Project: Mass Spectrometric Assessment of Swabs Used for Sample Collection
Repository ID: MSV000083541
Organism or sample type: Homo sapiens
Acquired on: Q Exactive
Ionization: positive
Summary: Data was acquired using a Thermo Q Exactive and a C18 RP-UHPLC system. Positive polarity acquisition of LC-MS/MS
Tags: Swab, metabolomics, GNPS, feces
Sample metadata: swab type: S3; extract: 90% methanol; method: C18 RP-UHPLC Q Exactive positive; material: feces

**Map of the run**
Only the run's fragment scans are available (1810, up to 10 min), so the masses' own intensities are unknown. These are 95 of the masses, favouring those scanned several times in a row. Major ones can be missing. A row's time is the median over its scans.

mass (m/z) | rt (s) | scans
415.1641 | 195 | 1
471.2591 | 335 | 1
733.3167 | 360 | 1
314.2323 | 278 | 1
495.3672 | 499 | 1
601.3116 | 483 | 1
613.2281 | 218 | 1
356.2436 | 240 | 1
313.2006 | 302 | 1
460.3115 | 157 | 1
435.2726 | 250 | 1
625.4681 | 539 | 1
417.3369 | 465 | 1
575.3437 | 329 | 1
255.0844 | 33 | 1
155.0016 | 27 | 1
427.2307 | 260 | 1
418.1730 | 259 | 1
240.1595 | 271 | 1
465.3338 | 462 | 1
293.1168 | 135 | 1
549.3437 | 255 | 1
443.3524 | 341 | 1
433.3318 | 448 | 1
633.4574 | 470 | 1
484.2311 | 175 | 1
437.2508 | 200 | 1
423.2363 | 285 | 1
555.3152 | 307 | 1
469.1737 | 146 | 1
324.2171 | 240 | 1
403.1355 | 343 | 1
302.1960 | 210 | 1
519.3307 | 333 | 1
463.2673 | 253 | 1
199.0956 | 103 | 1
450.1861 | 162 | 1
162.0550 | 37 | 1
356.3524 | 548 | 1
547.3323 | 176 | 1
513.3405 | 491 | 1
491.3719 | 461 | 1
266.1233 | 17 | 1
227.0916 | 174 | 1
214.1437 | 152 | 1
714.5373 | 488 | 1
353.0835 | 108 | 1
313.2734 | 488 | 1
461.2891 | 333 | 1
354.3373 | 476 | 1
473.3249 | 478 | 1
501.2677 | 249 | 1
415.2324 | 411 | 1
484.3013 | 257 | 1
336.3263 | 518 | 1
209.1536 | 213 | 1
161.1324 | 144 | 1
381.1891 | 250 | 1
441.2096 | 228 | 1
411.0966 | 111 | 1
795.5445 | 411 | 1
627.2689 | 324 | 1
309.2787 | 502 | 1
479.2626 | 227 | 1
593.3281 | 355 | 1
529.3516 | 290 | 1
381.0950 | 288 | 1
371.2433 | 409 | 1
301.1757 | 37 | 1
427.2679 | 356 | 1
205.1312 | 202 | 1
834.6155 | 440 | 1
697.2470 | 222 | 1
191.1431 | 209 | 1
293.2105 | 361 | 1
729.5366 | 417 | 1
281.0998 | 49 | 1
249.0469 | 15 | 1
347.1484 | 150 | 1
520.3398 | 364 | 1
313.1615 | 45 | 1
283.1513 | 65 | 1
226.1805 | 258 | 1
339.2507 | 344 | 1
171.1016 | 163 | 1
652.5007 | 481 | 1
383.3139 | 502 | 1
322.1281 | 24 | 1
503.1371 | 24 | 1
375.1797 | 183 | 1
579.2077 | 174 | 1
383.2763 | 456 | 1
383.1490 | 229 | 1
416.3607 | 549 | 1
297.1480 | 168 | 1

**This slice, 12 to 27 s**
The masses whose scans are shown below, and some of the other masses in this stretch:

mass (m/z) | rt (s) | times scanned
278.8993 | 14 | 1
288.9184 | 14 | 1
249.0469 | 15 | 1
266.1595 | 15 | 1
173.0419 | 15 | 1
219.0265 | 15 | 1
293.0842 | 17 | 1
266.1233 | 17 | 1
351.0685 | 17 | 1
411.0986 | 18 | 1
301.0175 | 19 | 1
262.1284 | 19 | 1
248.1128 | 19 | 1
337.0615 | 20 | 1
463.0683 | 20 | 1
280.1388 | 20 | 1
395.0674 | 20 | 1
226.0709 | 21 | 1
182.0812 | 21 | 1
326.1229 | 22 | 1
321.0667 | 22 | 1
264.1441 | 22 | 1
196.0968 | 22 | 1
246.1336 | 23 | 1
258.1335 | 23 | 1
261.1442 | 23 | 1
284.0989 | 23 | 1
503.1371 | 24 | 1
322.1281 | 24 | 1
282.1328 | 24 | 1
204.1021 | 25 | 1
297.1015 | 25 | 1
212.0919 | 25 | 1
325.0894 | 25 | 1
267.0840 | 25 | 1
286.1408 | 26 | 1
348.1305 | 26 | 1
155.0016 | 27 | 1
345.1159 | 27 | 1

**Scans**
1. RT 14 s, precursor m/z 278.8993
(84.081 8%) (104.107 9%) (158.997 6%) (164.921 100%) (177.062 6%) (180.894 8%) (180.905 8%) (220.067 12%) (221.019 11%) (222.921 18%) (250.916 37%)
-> No formula scored well. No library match.

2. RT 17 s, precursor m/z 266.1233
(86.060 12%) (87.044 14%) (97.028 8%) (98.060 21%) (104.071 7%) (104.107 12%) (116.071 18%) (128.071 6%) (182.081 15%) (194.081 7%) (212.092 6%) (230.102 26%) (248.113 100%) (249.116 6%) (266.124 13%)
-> Tentatively 1-[(3-carboxypropyl)amino]-1-deoxy-fructofuranose, O=C(O)CCCNCC1(O)OC(CO)C(O)C1O or a related isomer (C10H19NO7, [M+H]+). (p = 0.51).
Fragment ions:
- 266.124 C10H20NO7+ precursor
- 248.113 C10H18NO6+ loss of H2O
- 230.102 C10H16NO5+ loss of 2 H2O
- 212.092 C10H14NO4+ loss of 3 H2O
- 194.081 C10H12NO3+
- 182.081 C9H12NO3+
- 128.071 C6H10NO2+
- 116.071 C5H10NO2+
- 104.107 C5H14NO+
- 104.071 C4H10NO2+
- 98.060 C5H8NO+
- 97.028 C5H5O2+
- 87.044 C4H7O2+
- 86.060 C4H8NO+
Possible structures for C10H19NO7 [M+H]+ (probability):
- 37% 1-[(3-carboxypropyl)amino]-1-deoxy-fructofuranose, O=C(O)CCCNCC1(O)OC(CO)C(O)C1O
- 3% O=C(O)CCCNCC1(O)OCC(O)C(O)C1O
- 60% something else

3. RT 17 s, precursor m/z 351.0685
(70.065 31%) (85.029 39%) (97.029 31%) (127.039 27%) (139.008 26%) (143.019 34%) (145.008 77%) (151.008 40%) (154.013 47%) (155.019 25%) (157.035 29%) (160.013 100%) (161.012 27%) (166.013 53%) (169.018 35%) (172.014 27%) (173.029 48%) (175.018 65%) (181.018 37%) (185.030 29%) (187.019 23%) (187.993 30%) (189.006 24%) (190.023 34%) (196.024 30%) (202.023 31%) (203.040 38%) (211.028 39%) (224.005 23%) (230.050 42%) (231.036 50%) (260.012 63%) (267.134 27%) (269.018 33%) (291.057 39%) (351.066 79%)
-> Low-mass fragments fit 127.039 C6H7O3+, 97.029 C5H5O2+, 85.029 C4H5O2+, 70.065 C4H8N+. Often a marker: 70.065 (proline immonium); isomers are possible. No formula scored well. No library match.

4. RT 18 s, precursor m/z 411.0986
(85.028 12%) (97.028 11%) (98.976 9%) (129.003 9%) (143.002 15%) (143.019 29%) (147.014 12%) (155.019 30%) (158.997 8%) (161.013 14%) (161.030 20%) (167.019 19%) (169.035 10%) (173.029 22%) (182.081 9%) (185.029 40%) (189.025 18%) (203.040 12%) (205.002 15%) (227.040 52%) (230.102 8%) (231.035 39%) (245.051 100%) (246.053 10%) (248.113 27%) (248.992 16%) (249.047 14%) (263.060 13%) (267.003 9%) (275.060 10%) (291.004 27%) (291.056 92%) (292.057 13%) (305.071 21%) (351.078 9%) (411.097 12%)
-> Neutral losses: C6H10O5 to 249.047, C6H12O6 to 231.035. Low-mass fragments fit 97.028 C5H5O2+, 85.028 C4H5O2+. No formula scored well. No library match.

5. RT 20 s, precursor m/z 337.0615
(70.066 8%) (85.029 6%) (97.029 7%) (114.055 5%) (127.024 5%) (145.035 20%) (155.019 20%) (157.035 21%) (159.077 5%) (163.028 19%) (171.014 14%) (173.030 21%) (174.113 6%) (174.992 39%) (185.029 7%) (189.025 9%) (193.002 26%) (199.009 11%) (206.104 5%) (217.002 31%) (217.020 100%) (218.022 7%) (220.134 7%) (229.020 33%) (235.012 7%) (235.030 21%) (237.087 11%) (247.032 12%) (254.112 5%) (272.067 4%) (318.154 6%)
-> Low-mass fragments fit 97.029 C5H5O2+, 85.029 C4H5O2+, 70.066 C4H8N+. No formula scored well. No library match.

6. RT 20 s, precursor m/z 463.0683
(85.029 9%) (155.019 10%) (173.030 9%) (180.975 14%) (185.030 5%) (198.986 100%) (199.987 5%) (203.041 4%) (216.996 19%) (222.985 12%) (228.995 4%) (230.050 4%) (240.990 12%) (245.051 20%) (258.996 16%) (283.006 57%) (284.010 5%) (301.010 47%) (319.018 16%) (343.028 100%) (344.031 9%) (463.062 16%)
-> Neutral losses: C6H12O6 to 283.006. Low-mass fragments fit 85.029 C4H5O2+. No formula scored well. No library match.

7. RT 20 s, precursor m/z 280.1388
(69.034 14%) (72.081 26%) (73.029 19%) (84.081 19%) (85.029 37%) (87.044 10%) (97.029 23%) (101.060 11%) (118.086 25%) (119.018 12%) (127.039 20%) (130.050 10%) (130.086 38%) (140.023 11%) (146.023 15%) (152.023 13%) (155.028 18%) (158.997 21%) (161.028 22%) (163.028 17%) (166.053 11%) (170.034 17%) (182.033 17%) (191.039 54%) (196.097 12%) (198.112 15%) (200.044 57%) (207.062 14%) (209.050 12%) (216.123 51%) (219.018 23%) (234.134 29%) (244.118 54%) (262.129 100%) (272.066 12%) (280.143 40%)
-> Ion formula C11H22NO7+; adduct and structure open. (p = 0.98).
Fragment ions:
- 280.143 C11H22NO7+ precursor
- 262.129 C11H20NO6+ loss of H2O
- 244.118 C11H18NO5+ loss of 2 H2O
- 234.134 C10H20NO5+ loss of CH2O2
- 216.123 C10H18NO4+ loss of CH2O2 + H2O
- 198.112 C10H16NO3+
- 196.097 C10H14NO3+
- 130.086 C6H12NO2+
- 130.050 C5H8NO3+
- 127.039 C6H7O3+
- 118.086 C5H12NO2+
- 101.060 C5H9O2+
- 97.029 C5H5O2+
- 87.044 C4H7O2+
- 85.029 C4H5O2+
- 84.081 C5H10N+
- 73.029 C3H5O2+
- 72.081 C4H10N+
- 69.034 C4H5O+
Possible structures for C11H21NO7 [M+H]+ (probability):
- 15% CC(C)C(N)C(=O)OCC(=O)C(O)C(O)C(O)CO
- 10% CC(C)C(NCC(=O)C(O)C(O)C(O)CO)C(=O)O
- 7% N-(1-Deoxy-1-fructosyl)valine, CC(C)C(NCC1(O)OC(CO)C(O)C1O)C(=O)O
- 4% N-(1-deoxy-fructopyranos-1-yl)-valine betaine, CC(C)C(NCC1(O)OCC(O)C(O)C1O)C(=O)O
- 64% something else

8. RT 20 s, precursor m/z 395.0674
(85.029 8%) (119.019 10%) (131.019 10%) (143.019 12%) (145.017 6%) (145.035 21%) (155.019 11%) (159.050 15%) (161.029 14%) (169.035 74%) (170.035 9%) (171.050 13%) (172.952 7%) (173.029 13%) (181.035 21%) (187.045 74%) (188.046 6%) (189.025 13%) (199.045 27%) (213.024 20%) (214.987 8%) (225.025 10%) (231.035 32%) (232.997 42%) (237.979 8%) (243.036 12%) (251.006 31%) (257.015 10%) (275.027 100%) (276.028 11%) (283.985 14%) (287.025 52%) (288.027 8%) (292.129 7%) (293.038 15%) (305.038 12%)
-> Low-mass fragments fit 85.029 C4H5O2+. Formula candidates: C18H16N2NaO5S+ 0.14. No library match.

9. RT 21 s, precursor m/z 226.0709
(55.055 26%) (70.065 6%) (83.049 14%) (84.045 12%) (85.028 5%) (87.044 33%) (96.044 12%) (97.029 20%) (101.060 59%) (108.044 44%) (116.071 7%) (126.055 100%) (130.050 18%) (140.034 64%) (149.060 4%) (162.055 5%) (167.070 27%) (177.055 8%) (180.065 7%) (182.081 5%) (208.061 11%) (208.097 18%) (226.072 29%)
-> Ion formula C10H12NO5+; adduct and structure open. (p = 0.99).
Fragment ions:
- 226.072 C10H12NO5+ precursor
- 208.061 C10H10NO4+ loss of H2O
- 182.081 C9H12NO3+ loss of CO2
- 180.065 C9H10NO3+ loss of CH2O2
- 167.070 C9H11O3+ loss of CHNO2
- 162.055 C9H8NO2+ loss of CH2O2 + H2O
- 149.060 C9H9O2+ loss of CH3NO3
- 140.034 C6H6NO3+ loss of C4H6O2
- 130.050 C5H8NO3+ loss of C5H4O2
- 126.055 C6H8NO2+
- 108.044 C6H6NO+
- 101.060 C5H9O2+
- 97.029 C5H5O2+
- 96.044 C5H6NO+
- 87.044 C4H7O2+
- 85.028 C4H5O2+
- 84.045 C4H6NO+
- 83.049 C5H7O+
- 70.065 C4H8N+
- 55.055 C4H7+

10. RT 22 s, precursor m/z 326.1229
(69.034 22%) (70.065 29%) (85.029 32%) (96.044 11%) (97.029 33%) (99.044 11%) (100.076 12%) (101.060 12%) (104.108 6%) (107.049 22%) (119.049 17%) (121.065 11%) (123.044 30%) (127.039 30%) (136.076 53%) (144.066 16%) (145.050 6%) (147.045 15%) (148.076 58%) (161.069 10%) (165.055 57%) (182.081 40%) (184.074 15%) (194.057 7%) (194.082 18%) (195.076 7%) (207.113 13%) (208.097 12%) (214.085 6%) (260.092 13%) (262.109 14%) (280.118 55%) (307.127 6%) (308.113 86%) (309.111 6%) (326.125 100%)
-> Tentative composition C15H20NO7+. (p = 0.89).
Fragment ions:
- 326.125 C15H20NO7+ precursor
- 308.113 C15H18NO6+ loss of H2O
- 280.118 C14H18NO5+ loss of CH2O2
- 260.092 C14H14NO4+
- 208.097 C11H14NO3+
- 194.082 C10H12NO3+
- 182.081 C9H12NO3+
- 165.055 C9H9O3+
- 148.076 C9H10NO+
- 147.045 C9H7O2+
- 145.050 C6H9O4+
- 144.066 C6H10NO3+
- 136.076 C8H10NO+
- 127.039 C6H7O3+
- 123.044 C7H7O2+
- 121.065 C8H9O+
- 119.049 C8H7O+
- 107.049 C7H7O+
- 104.108 C5H14NO+
- 101.060 C5H9O2+
- 100.076 C5H10NO+
- 99.044 C5H7O2+
- 97.029 C5H5O2+
- 96.044 C5H6NO+
- 85.029 C4H5O2+
- 70.065 C4H8N+
- 69.034 C4H5O+
Possible structures for C15H21NO8 [M+H-H2O]+ (probability):
- 10% N-Fructosyl tyrosine, O=C(O)C(Cc1ccc(O)cc1)NCC1(O)OC(CO)C(O)C1O
- 6% O=C(O)C(Cc1ccc(O)cc1)NC1(CO)OC(CO)C(O)C1O
- 4% N-(1-deoxy-fructopyranos-1-yl)-tyrosine betaine, O=C(O)C(Cc1ccc(O)cc1)NCC1(O)OCC(O)C(O)C1O
- 80% something else

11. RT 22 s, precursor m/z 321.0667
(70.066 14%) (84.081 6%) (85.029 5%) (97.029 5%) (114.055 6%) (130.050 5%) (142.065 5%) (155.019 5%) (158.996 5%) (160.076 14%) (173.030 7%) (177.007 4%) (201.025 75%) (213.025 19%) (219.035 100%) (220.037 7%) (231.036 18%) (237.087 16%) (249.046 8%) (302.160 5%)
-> Reads as metal adduct ion. (p = 0.57)

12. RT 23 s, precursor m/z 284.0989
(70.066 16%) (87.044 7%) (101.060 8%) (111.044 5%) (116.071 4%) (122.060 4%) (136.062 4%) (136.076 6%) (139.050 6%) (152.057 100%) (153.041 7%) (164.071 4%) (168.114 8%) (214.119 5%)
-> Tentative composition C10H14N5O5+. (p = 0.83).
Fragment ions:
- 168.114 C8H14N3O+
- 153.041 C5H5N4O2+
- 152.057 C5H6N5O+
- 139.050 C6H7N2O2+
- 136.076 C8H10NO+
- 136.062 C5H6N5+
- 122.060 C7H8NO+
- 116.071 C5H10NO2+
- 111.044 C6H7O2+
- 101.060 C5H9O2+
- 87.044 C4H7O2+
- 70.066 C4H8N+
Possible structures for C10H13N5O5 [M+H]+ (probability):
- 13% Crotonoside, Nc1nc(O)nc2c1ncn2C1OC(CO)C(O)C1O
- 7% Guanosine, Nc1nc2c(ncn2C2OC(CO)C(O)C2O)c(=O)[nH]1
- 80% something else

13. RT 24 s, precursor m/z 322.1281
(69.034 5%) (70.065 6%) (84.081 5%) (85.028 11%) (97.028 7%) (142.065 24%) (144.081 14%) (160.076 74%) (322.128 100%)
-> Ion C16H20NO6+, likely [M+H]+ of C16H19NO6; structure open. (p = 0.90).
Fragment ions:
- 322.128 C16H20NO6+ precursor
- 160.076 C10H10NO+
- 144.081 C10H10N+
- 142.065 C10H8N+
- 97.028 C5H5O2+
- 85.028 C4H5O2+
- 84.081 C5H10N+
- 70.065 C4H8N+
- 69.034 C4H5O+

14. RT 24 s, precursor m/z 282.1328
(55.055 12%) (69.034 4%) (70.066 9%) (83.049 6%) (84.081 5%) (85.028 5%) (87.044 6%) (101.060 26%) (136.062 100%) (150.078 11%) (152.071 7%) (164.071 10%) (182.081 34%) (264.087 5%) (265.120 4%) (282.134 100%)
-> Tentative composition C14H20NO5+. Another ion of the same compound would help confirm this.

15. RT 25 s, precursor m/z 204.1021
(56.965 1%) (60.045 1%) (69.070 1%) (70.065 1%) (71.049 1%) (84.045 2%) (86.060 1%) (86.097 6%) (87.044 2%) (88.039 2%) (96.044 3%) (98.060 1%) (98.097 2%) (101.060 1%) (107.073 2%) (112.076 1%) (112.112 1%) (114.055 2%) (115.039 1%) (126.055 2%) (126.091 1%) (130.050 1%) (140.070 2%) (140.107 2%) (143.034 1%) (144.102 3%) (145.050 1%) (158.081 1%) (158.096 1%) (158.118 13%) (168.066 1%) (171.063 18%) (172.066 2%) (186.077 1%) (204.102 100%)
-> Tentative composition C12H14NO2+. Another ion of the same compound would help confirm this.

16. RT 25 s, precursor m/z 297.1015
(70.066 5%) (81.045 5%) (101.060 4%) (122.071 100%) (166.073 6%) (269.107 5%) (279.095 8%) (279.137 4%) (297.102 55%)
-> Tentative composition C12H17N4O3S+. A better scan would help confirm this. (p = 0.76).
Fragment ions:
- 297.102 C12H17N4O3S+ precursor
- 269.107 C11H17N4O2S+ loss of CO
- 122.071 C6H8N3+
- 101.060 C5H9O2+
- 81.045 C4H5N2+
- 70.066 C4H8N+

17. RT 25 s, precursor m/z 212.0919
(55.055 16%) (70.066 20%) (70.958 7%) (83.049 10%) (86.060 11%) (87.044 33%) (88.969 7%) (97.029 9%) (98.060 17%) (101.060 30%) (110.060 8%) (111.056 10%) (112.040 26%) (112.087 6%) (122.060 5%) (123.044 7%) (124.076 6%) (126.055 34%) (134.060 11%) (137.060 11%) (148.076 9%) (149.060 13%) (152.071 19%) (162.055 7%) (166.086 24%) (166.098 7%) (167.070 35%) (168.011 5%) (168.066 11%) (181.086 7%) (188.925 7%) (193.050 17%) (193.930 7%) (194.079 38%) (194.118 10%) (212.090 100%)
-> Neutral losses: CH3NO to 167.070, CH2O2 to 166.086, C2H4O2 to 152.071, C2H5NO2 to 137.060. Low-mass fragments fit 168.066 C8H10NO3+, 152.071 C8H10NO2+, 137.060 C8H9O2+, 126.055 C6H8NO2+, 124.076 C7H10NO+, 123.044 C7H7O2+, 122.060 C7H8NO+, 112.040 C5H6NO2+, 110.060 C6H8NO+, 101.060 C5H9O2+, 98.060 C5H8NO+, 97.029 C5H5O2+, 87.044 C4H7O2+, 86.060 C4H8NO+, 83.049 C5H7O+, 70.066 C4H8N+, 55.055 C4H7+. Often a marker: 70.066 (proline immonium); isomers are possible. No formula scored well. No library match.

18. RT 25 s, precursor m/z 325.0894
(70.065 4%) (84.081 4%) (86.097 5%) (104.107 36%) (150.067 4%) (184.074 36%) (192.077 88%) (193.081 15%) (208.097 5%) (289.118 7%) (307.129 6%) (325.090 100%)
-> Low-mass fragments fit 104.107 C5H14NO+, 86.097 C5H12N+. Often a marker: 104.107 (choline); isomers are possible. No formula scored well. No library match.

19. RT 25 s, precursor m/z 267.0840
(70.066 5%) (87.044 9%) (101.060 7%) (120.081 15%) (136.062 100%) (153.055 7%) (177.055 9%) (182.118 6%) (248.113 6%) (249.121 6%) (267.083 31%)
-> Low-mass fragments fit 153.055 C8H9O3+, 136.062 C5H6N5+, 120.081 C8H10N+, 101.060 C5H9O2+, 87.044 C4H7O2+, 70.066 C4H8N+. Often a marker: 136.062 (protonated adenine), 120.081 (phenylalanine immonium); isomers are possible. Formula candidates: C9H11N6O4+ 0.18. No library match.

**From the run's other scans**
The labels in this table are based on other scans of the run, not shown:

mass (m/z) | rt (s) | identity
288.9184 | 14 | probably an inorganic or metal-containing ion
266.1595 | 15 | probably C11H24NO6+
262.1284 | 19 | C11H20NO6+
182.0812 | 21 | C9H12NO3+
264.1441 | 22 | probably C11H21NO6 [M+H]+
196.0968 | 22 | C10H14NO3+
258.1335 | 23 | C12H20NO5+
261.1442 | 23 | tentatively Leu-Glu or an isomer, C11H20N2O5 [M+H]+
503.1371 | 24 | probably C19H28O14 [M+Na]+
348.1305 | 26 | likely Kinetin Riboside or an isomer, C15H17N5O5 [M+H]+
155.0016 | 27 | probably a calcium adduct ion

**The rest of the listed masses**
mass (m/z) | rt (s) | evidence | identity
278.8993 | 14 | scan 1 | unassigned
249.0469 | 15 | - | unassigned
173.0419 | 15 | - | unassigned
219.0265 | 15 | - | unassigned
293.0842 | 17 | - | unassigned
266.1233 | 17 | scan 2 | tentatively 1-[(3-carboxypropyl)amino]-1-deoxy-fructofuranose or an isomer, C10H19NO7 [M+H]+
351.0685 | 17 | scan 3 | unassigned
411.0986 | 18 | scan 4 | unassigned
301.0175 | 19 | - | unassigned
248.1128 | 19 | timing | probably [M+H-H2O]+ of the molecule that gives 266.1233 (C10H19NO7)
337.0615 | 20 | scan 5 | unassigned
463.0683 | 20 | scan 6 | unassigned
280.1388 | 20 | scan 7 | C11H22NO7+
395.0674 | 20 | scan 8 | unassigned
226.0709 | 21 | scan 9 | C10H12NO5+
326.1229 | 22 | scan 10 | tentatively C15H20NO7+
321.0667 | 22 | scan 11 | probably a metal adduct ion
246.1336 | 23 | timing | probably [M+H-H2O]+ of the molecule that gives 264.1441 (C11H21NO6)
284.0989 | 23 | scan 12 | tentatively C10H14N5O5+
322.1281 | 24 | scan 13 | probably C16H19NO6 [M+H]+
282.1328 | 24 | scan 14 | tentatively C14H20NO5+
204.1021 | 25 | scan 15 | tentatively C12H14NO2+
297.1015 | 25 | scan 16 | tentatively C12H17N4O3S+
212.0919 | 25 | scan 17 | unassigned
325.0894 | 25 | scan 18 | unassigned
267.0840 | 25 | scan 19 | unassigned
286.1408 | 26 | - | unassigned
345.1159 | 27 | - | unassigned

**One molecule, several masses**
- At 17 s, 2 masses probably come from one molecule, tentatively 1-[(3-carboxypropyl)amino]-1-deoxy-fructofuranose or an isomer (C10H19NO7): 266.1233 [M+H]+ and 248.1128 [M+H-H2O]+.
- At 22 s, 2 masses probably come from one molecule, C11H21NO6: 264.1441 [M+H]+ and 246.1336 [M+H-H2O]+.